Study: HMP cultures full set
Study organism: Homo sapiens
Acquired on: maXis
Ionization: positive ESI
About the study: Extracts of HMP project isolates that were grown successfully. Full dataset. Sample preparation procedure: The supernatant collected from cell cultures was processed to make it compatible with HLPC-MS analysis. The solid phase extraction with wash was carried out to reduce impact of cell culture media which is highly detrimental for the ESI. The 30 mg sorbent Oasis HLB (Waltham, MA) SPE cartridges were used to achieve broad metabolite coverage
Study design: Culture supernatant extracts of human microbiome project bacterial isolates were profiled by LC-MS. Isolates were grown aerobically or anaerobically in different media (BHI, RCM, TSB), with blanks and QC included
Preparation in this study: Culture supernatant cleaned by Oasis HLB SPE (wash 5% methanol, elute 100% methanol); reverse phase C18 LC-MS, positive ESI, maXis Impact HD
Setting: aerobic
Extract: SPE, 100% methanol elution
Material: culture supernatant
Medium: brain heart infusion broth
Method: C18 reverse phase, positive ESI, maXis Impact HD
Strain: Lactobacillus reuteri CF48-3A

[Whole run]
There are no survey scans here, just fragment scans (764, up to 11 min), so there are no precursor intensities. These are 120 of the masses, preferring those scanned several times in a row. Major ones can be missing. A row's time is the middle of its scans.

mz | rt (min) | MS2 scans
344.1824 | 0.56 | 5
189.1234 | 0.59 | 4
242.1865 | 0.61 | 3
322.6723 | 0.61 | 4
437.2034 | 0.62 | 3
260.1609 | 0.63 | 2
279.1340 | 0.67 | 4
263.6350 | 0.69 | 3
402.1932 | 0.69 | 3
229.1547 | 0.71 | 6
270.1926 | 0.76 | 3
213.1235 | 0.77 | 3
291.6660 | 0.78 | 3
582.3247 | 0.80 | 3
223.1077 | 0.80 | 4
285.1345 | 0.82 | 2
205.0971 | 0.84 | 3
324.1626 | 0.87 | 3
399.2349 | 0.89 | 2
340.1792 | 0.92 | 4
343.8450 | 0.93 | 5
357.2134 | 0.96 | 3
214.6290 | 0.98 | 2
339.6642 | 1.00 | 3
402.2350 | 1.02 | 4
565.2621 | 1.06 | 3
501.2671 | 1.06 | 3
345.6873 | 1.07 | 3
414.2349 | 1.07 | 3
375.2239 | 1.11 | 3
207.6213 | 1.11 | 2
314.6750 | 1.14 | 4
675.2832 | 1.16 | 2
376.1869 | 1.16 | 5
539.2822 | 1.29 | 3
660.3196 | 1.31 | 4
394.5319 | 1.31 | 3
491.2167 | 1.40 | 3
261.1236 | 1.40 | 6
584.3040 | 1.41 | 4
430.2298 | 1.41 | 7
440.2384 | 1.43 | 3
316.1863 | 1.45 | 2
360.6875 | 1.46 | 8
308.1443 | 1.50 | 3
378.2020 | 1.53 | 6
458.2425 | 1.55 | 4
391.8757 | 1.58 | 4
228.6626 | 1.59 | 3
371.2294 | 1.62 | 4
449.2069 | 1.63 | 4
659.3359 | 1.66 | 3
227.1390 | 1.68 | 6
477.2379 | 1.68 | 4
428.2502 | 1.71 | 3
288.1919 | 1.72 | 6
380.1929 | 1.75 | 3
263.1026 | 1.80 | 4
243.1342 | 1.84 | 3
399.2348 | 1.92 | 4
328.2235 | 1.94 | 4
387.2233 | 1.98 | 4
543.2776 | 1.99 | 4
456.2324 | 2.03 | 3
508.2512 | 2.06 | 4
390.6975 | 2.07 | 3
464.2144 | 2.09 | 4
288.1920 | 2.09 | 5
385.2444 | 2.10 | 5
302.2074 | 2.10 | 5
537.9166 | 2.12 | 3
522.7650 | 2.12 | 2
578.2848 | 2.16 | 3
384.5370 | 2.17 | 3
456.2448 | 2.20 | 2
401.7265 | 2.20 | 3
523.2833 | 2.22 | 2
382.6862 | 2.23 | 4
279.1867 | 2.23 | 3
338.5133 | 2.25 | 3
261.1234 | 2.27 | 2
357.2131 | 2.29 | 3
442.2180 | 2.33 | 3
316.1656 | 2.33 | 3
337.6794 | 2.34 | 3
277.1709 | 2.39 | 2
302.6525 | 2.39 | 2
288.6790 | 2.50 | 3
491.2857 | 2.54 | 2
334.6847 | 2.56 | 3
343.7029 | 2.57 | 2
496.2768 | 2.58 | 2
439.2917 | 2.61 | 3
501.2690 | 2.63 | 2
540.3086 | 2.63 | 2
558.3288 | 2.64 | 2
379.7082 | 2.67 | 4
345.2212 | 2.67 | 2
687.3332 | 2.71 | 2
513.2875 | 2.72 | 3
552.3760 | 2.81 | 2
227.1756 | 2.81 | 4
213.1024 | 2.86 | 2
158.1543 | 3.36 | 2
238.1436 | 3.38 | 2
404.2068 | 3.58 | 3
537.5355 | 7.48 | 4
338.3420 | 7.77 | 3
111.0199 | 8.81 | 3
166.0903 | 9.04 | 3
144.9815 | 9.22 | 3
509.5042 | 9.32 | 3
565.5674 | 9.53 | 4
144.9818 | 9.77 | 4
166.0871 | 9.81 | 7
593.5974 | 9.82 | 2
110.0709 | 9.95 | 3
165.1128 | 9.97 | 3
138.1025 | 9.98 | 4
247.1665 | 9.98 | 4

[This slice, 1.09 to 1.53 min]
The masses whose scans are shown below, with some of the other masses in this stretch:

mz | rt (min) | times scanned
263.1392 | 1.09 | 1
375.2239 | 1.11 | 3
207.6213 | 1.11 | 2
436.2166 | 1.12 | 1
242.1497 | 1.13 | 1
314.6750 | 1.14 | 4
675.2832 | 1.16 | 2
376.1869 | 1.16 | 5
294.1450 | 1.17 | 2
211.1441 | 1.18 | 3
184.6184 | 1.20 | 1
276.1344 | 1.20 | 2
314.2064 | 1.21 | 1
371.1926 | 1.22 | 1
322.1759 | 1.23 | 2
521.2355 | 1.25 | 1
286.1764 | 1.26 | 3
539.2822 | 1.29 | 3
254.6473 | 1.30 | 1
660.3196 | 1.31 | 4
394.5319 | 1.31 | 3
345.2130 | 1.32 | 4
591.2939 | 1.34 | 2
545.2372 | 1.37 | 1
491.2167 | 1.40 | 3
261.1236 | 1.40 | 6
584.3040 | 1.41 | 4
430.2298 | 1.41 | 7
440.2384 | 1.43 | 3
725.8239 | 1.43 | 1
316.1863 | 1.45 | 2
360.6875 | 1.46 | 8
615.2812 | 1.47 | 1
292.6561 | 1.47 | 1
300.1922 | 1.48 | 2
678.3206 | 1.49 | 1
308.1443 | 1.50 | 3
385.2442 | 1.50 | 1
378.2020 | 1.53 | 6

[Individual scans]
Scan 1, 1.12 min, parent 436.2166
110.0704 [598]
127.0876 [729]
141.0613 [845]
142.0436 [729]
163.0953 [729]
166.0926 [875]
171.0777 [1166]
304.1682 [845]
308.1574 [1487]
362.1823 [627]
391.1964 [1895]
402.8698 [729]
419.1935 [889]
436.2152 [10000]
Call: Best ion formula, uncertain: C18H31N5NaO6+. A better scan would help confirm this. Confidence 0.81.
Peaks: m/z 110.0704 C5H8N3+; m/z 171.0777 C10H12NaO+; m/z 362.1823 C17H24N5O4+; m/z 391.1964 C17H28N4NaO5+; m/z 436.2152 C18H31N5NaO6+ precursor

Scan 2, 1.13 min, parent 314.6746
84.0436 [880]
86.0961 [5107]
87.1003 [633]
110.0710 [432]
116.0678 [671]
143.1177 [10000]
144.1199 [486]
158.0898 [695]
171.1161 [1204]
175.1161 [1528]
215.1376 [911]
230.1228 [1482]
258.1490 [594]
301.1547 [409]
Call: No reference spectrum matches. No confident formula. By mass alone: 86.0961 C5H12N+.

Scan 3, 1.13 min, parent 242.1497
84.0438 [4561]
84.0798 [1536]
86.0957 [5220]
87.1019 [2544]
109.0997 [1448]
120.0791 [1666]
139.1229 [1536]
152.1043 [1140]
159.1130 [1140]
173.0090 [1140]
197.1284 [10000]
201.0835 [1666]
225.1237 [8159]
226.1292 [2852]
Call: [M+H]+ of C11H19N3O3; a weak lead is CC(C)CC1NC(=O)C(CCC(N)=O)NC1=O or something close to it. Confidence 0.65. Class: Carboxylic acids and derivatives.
Peaks: m/z 84.0438 C4H6NO+; m/z 84.0798 C5H10N+; m/z 86.0957 C5H12N+; m/z 109.0997 C8H13+; m/z 139.1229 C8H15N2+; m/z 159.1130 C7H15N2O2+; m/z 197.1284 C10H17N2O2+; m/z 225.1237 C11H17N2O3+

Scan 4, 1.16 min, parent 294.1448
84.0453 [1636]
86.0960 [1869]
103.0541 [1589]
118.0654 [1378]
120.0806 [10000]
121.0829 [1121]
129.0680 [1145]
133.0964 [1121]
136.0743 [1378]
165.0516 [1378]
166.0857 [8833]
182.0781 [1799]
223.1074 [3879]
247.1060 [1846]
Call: Best ion formula, uncertain: C14H20N3O4+. Confidence 0.64.
Candidates for C14H19N3O4 [M+H]+, with the chance of each: Ala-Gly-Phe, CC(N)C(=O)NCC(=O)NC(Cc1ccccc1)C(=O)O 0.15; Gln-Phe, NC(=O)CCC(N)C(=O)NC(Cc1ccccc1)C(=O)O 0.06; something else 0.79
Peaks: m/z 84.0453 C4H6NO+; m/z 86.0960 C5H12N+; m/z 103.0541 C8H7+; m/z 118.0654 C8H8N+; m/z 120.0806 C8H10N+; m/z 133.0964 C5H13N2O2+; m/z 136.0743 C8H10NO+; m/z 165.0516 C7H7N3O2+•; m/z 166.0857 C9H12NO2+; m/z 223.1074 C11H15N2O3+; m/z 247.1060 C13H15N2O3+

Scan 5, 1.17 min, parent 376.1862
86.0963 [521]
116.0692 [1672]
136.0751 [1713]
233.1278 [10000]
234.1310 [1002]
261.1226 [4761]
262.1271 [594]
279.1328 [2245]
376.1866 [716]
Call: Likely Pro-Tyr-Pro, O=C(NC(Cc1ccc(O)cc1)C(=O)N1CCCC1C(=O)O)C1CCCN1 or a close isomer (C19H25N3O5, [M+H]+). Confidence 0.73.
Peaks: m/z 86.0963 C5H12N+; m/z 116.0692 C5H10NO2+; m/z 136.0751 C8H10NO+; m/z 233.1278 C13H17N2O2+; m/z 261.1226 C14H17N2O3+; m/z 279.1328 C14H19N2O4+; m/z 376.1866 C19H26N3O5+ precursor

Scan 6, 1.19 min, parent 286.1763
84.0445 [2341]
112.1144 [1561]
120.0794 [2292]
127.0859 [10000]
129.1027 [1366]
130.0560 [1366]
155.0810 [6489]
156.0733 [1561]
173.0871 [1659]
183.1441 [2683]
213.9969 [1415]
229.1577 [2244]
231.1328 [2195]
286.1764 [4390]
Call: Best ion formula, uncertain: C13H24N3O4+. Confidence 0.63.
Candidates for C13H23N3O4 [M+H]+, with the chance of each: Gly-Pro-Leu, CC(C)CC(NC(=O)C1CCCN1C(=O)CN)C(=O)O 0.19; Gly-Pro-Ile, CCC(C)C(NC(=O)C1CCCN1C(=O)CN)C(=O)O 0.05; something else 0.76
Peaks: m/z 84.0445 C4H6NO+; m/z 120.0794 C8H10N+; m/z 127.0859 C6H11N2O+; m/z 129.1027 C6H13N2O+; m/z 155.0810 C7H11N2O2+; m/z 231.1328 C10H19N2O4+; m/z 286.1764 C13H24N3O4+ precursor

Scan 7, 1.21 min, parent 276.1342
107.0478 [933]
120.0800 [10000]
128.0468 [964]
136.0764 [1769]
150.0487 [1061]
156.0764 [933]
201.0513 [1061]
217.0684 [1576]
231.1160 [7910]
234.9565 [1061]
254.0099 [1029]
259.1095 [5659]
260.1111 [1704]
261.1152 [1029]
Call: Ion C14H18N3O3+, likely [M+H]+ of C14H17N3O3; structure open.

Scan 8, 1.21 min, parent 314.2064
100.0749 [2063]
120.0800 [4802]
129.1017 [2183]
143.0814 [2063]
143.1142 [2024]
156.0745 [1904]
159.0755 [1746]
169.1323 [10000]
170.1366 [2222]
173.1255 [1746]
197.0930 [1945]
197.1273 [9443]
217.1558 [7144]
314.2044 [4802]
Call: Best ion formula, uncertain: C15H28N3O4+. Confidence 0.63.
Candidates for C15H27N3O4 [M+H]+, with the chance of each: Pro-Val-Val, CC(C)C(NC(=O)C(NC(=O)C1CCCN1)C(C)C)C(=O)O 0.19; Val-Pro-Val, CC(C)C(N)C(=O)N1CCCC1C(=O)NC(C(=O)O)C(C)C 0.07; something else 0.74
Peaks: m/z 100.0749 C5H10NO+; m/z 120.0800 C8H10N+; m/z 129.1017 C6H13N2O+; m/z 143.0814 C6H11N2O2+; m/z 159.0755 C6H11N2O3+; m/z 169.1323 C9H17N2O+; m/z 197.0930 C9H13N2O3+; m/z 197.1273 C10H17N2O2+; m/z 217.1558 C13H19N3+•; m/z 314.2044 C15H28N3O4+ precursor

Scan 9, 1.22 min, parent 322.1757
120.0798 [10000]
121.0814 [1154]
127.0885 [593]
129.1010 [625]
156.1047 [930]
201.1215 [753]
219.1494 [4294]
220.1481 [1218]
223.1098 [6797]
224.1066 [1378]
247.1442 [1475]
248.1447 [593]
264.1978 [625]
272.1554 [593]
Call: Likely Val-Phe-Gly, CC(C)C(N)C(=O)NC(Cc1ccccc1)C(=O)NCC(=O)O or a close isomer (C16H23N3O4, [M+H]+). Confidence 0.75.
Peaks: m/z 120.0798 C8H10N+; m/z 129.1010 C6H13N2O+; m/z 201.1215 C9H17N2O3+; m/z 219.1494 C13H19N2O+; m/z 223.1098 C14H13N3+•; m/z 224.1066 C15H14NO+; m/z 247.1442 C14H19N2O2+

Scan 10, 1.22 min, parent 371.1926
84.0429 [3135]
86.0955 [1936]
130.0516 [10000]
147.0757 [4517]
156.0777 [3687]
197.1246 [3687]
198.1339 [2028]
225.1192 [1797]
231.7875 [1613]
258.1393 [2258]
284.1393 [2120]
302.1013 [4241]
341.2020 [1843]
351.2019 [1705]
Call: Best ion formula, uncertain: C16H27N4O6+. Confidence 0.58.
Peaks: m/z 86.0955 C5H12N+; m/z 130.0516 C8H6N2+•; m/z 147.0757 C5H11N2O3+; m/z 197.1246 C5H17N4O4+; m/z 225.1192 C6H17N4O5+

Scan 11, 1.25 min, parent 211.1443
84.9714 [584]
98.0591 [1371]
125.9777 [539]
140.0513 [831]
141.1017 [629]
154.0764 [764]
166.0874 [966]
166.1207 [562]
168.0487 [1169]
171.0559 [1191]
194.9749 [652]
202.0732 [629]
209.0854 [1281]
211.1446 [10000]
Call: Ion C11H19N2O2+, likely [M+H]+ of C11H18N2O2; structure open.

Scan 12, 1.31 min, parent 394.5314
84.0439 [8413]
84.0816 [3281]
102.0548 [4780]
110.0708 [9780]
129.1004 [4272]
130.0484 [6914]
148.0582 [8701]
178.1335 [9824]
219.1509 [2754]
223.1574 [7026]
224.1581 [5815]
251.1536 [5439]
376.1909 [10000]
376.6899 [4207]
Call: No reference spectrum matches. No confident formula. By mass alone: 102.0548 C4H8NO2+, 84.0816 C5H10N+, 84.0439 C4H6NO+.

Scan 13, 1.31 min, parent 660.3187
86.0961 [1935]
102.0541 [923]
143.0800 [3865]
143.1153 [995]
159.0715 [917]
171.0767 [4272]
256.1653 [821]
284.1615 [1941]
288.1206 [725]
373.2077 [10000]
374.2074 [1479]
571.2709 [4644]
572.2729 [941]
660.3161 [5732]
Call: Best ion formula, uncertain: C27H46N7O12+. Confidence 0.52.
Peaks: m/z 86.0961 C5H12N+; m/z 102.0541 C4H8NO2+; m/z 171.0767 C7H11N2O3+; m/z 256.1653 C12H22N3O3+; m/z 374.2074 C20H28N3O4+; m/z 571.2709 C24H39N6O10+; m/z 660.3161 C27H46N7O12+ precursor

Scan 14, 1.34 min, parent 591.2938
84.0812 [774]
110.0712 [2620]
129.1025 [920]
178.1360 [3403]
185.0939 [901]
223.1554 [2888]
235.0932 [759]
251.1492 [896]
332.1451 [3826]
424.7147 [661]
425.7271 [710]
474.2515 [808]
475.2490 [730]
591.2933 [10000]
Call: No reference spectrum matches. No confident formula. By mass alone: 129.1025 C6H13N2O+, 84.0812 C5H10N+.

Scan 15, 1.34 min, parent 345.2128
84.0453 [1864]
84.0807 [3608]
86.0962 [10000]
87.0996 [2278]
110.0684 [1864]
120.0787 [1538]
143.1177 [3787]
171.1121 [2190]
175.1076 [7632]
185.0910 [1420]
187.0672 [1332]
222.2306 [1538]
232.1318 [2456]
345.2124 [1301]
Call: Best ion formula, uncertain: C15H29N4O5+. A better scan would help confirm this. Confidence 0.82.
Peaks: m/z 84.0453 C4H6NO+; m/z 84.0807 C5H10N+; m/z 86.0962 C5H12N+; m/z 143.1177 C7H15N2O+; m/z 171.1121 C8H15N2O2+; m/z 175.1076 C7H15N2O3+; m/z 185.0910 C8H13N2O3+; m/z 232.1318 C14H18NO2+; m/z 345.2124 C15H29N4O5+ precursor

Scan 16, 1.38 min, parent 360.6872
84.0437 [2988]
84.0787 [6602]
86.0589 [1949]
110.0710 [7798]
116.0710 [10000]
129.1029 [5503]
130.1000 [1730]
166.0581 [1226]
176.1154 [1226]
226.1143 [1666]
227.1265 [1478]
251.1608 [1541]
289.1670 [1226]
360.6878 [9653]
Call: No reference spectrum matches. No confident formula. By mass alone: 129.1029 C6H13N2O+, 116.0710 C5H10NO2+, 86.0589 C4H8NO+, 84.0437 C4H6NO+.

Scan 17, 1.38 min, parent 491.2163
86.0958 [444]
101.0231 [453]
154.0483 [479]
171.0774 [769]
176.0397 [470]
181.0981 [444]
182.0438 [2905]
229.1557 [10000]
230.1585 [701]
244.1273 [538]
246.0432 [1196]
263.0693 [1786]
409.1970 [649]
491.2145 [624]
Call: Ion C20H35N4O8S+, likely [M+H]+ of C20H34N4O8S; structure open. Confidence 0.89.
Peaks: m/z 86.0958 C5H12N+; m/z 101.0231 C4H5O3+; m/z 182.0438 C8H8NO4+; m/z 229.1557 C11H21N2O3+; m/z 246.0432 C9H12NO5S+; m/z 491.2145 C20H35N4O8S+ precursor

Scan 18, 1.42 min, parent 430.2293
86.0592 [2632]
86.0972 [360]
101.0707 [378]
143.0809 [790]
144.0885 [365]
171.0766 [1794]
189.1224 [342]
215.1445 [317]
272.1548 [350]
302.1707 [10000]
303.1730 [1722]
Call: Ion C18H32N5O7+, likely [M+H]+ of C18H31N5O7; structure open. Confidence 0.92. Class: Carboxylic acids and derivatives. A better scan would help confirm this.
Candidates for C18H31N5O7 [M+H]+, with the chance of each: CC(C)CC(NC(=O)CN)C(=O)N1CC(O)CC1C(=O)NCC(=O)NC(C)C(=O)O (in silico) 0.08; CCC(C)C(NC(=O)CN)C(=O)N1CC(O)CC1C(=O)NCC(=O)NC(C)C(=O)O (in silico) 0.03; something else 0.89
Peaks: m/z 86.0592 C4H8NO+; m/z 143.0809 C6H11N2O2+; m/z 171.0766 C7H11N2O3+; m/z 302.1707 C13H24N3O5+

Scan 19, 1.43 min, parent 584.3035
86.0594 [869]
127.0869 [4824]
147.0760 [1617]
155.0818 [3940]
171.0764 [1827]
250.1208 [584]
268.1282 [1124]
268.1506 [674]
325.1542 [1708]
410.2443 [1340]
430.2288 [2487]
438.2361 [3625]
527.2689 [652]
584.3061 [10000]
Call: Ion C25H42N7O9+, likely [M+H]+ of C25H41N7O9; structure open. Confidence 0.77.
Peaks: m/z 86.0594 C4H8NO+; m/z 127.0869 C6H11N2O+; m/z 147.0760 C5H11N2O3+; m/z 155.0818 C7H11N2O2+; m/z 171.0764 C7H11N2O3+; m/z 250.1208 C17H16NO+; m/z 430.2288 C18H32N5O7+; m/z 527.2689 C24H39N4O9+; m/z 584.3061 C25H42N7O9+ precursor

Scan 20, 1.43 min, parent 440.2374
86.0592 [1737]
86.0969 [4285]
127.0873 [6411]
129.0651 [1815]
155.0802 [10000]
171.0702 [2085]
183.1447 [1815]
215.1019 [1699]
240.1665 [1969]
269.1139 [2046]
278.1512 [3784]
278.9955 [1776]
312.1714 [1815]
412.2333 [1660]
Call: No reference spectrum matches. No confident formula. By mass alone: 129.0651 C5H9N2O2+, 127.0873 C6H11N2O+, 86.0969 C5H12N+, 86.0592 C4H8NO+.

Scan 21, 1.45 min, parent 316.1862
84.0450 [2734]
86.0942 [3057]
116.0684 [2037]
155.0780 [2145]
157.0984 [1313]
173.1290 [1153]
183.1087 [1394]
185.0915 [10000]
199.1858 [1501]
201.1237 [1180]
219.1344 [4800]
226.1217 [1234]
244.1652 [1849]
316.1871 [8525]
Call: Best ion formula, uncertain: C14H26N3O5+. Confidence 0.63.
Candidates for C14H25N3O5 [M+H]+, with the chance of each: Pro-Ser-Ile, CCC(C)C(NC(=O)C(CO)NC(=O)C1CCCN1)C(=O)O 0.06; Leu-Ser-Pro, CC(C)CC(N)C(=O)NC(CO)C(=O)N1CCCC1C(=O)O 0.05; something else 0.89
Peaks: m/z 84.0450 C4H6NO+; m/z 173.1290 C8H17N2O2+; m/z 185.0915 C8H13N2O3+; m/z 201.1237 C9H17N2O3+; m/z 219.1344 C9H19N2O4+; m/z 244.1652 C11H22N3O3+; m/z 316.1871 C14H26N3O5+ precursor

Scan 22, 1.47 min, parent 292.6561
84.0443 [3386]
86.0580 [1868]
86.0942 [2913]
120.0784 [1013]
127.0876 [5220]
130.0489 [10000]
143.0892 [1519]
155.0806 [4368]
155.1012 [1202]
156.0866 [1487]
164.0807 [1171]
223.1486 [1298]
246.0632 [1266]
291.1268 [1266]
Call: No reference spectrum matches. No confident formula. By mass alone: 84.0443 C4H6NO+.

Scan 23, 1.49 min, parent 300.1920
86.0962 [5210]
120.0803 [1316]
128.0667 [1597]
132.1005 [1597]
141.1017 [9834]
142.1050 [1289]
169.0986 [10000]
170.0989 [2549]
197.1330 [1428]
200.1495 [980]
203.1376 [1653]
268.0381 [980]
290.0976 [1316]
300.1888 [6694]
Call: Best ion formula, uncertain: C14H26N3O4+. Confidence 0.58. Class: Carboxylic acids and derivatives.
Candidates for C14H25N3O4 [M+H]+, with the chance of each: Pro-Ala-Ile, CCC(C)C(NC(=O)C(C)NC(=O)C1CCCN1)C(=O)O 0.20; something else 0.80
Peaks: m/z 86.0962 C5H12N+; m/z 120.0803 C8H10N+; m/z 132.1005 C6H14NO2+; m/z 141.1017 C7H13N2O+; m/z 203.1376 C9H19N2O3+; m/z 300.1888 C14H26N3O4+ precursor

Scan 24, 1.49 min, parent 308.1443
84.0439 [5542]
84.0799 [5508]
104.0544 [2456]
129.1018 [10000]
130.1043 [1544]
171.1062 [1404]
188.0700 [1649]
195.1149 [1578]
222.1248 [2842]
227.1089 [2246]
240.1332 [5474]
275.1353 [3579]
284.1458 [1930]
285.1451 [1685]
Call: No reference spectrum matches. Candidate ion formulas, none certain: C11H22N3O7+, score 0.08. By mass alone: 84.0799 C5H10N+, 84.0439 C4H6NO+.

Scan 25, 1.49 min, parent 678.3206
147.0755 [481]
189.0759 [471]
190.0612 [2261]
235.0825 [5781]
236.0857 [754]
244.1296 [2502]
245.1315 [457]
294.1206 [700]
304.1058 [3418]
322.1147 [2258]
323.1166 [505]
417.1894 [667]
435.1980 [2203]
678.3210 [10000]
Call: Best ion formula, uncertain: C29H44N9O10+. Confidence 0.84.
Peaks: m/z 147.0755 C5H11N2O3+; m/z 190.0612 C9H8N3O2+; m/z 235.0825 C10H11N4O3+; m/z 678.3210 C29H44N9O10+ precursor

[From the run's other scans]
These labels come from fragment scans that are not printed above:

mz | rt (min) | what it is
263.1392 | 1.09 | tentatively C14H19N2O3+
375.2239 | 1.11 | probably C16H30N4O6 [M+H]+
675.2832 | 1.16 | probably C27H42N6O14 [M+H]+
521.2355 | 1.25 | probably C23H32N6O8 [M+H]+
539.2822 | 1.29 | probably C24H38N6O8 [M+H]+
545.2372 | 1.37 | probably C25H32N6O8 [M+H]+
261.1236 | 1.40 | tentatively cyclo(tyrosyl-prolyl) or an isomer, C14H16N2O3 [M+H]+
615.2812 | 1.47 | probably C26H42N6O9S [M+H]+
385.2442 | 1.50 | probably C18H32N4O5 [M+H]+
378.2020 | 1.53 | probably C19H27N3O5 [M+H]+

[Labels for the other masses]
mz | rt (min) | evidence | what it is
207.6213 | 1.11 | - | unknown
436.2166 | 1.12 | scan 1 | tentatively C18H31N5NaO6+
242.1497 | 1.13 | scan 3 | tentatively CC(C)CC1NC(=O)C(CCC(N)=O)NC1=O or an isomer, C11H19N3O3 [M+H]+
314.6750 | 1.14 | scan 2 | unknown
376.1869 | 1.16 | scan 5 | likely Pro-Tyr-Pro or an isomer, C19H25N3O5 [M+H]+
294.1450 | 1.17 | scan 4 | tentatively C14H20N3O4+
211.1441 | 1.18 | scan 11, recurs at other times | probably C11H18N2O2 [M+H]+ (perhaps background, or a peak's tail)
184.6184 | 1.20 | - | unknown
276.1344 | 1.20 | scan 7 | probably C14H17N3O3 [M+H]+
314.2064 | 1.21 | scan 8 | tentatively C15H28N3O4+
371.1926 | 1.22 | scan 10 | tentatively C16H27N4O6+
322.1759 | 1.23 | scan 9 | likely Val-Phe-Gly or an isomer, C16H23N3O4 [M+H]+
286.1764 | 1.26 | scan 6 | tentatively C13H24N3O4+
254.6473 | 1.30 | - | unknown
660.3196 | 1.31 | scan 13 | tentatively C27H46N7O12+
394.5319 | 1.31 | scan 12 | unknown
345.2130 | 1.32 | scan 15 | tentatively C15H29N4O5+
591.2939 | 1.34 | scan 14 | unknown
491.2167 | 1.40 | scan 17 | probably C20H34N4O8S [M+H]+
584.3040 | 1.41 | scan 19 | probably C25H41N7O9 [M+H]+
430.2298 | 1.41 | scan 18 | probably C18H31N5O7 [M+H]+
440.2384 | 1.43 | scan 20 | unknown
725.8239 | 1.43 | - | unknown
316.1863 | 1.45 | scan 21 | tentatively C14H26N3O5+
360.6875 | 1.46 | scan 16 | unknown
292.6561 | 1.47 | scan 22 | unknown
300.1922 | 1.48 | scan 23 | tentatively C14H26N3O4+
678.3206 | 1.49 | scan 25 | tentatively C29H44N9O10+
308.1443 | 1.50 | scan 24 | unknown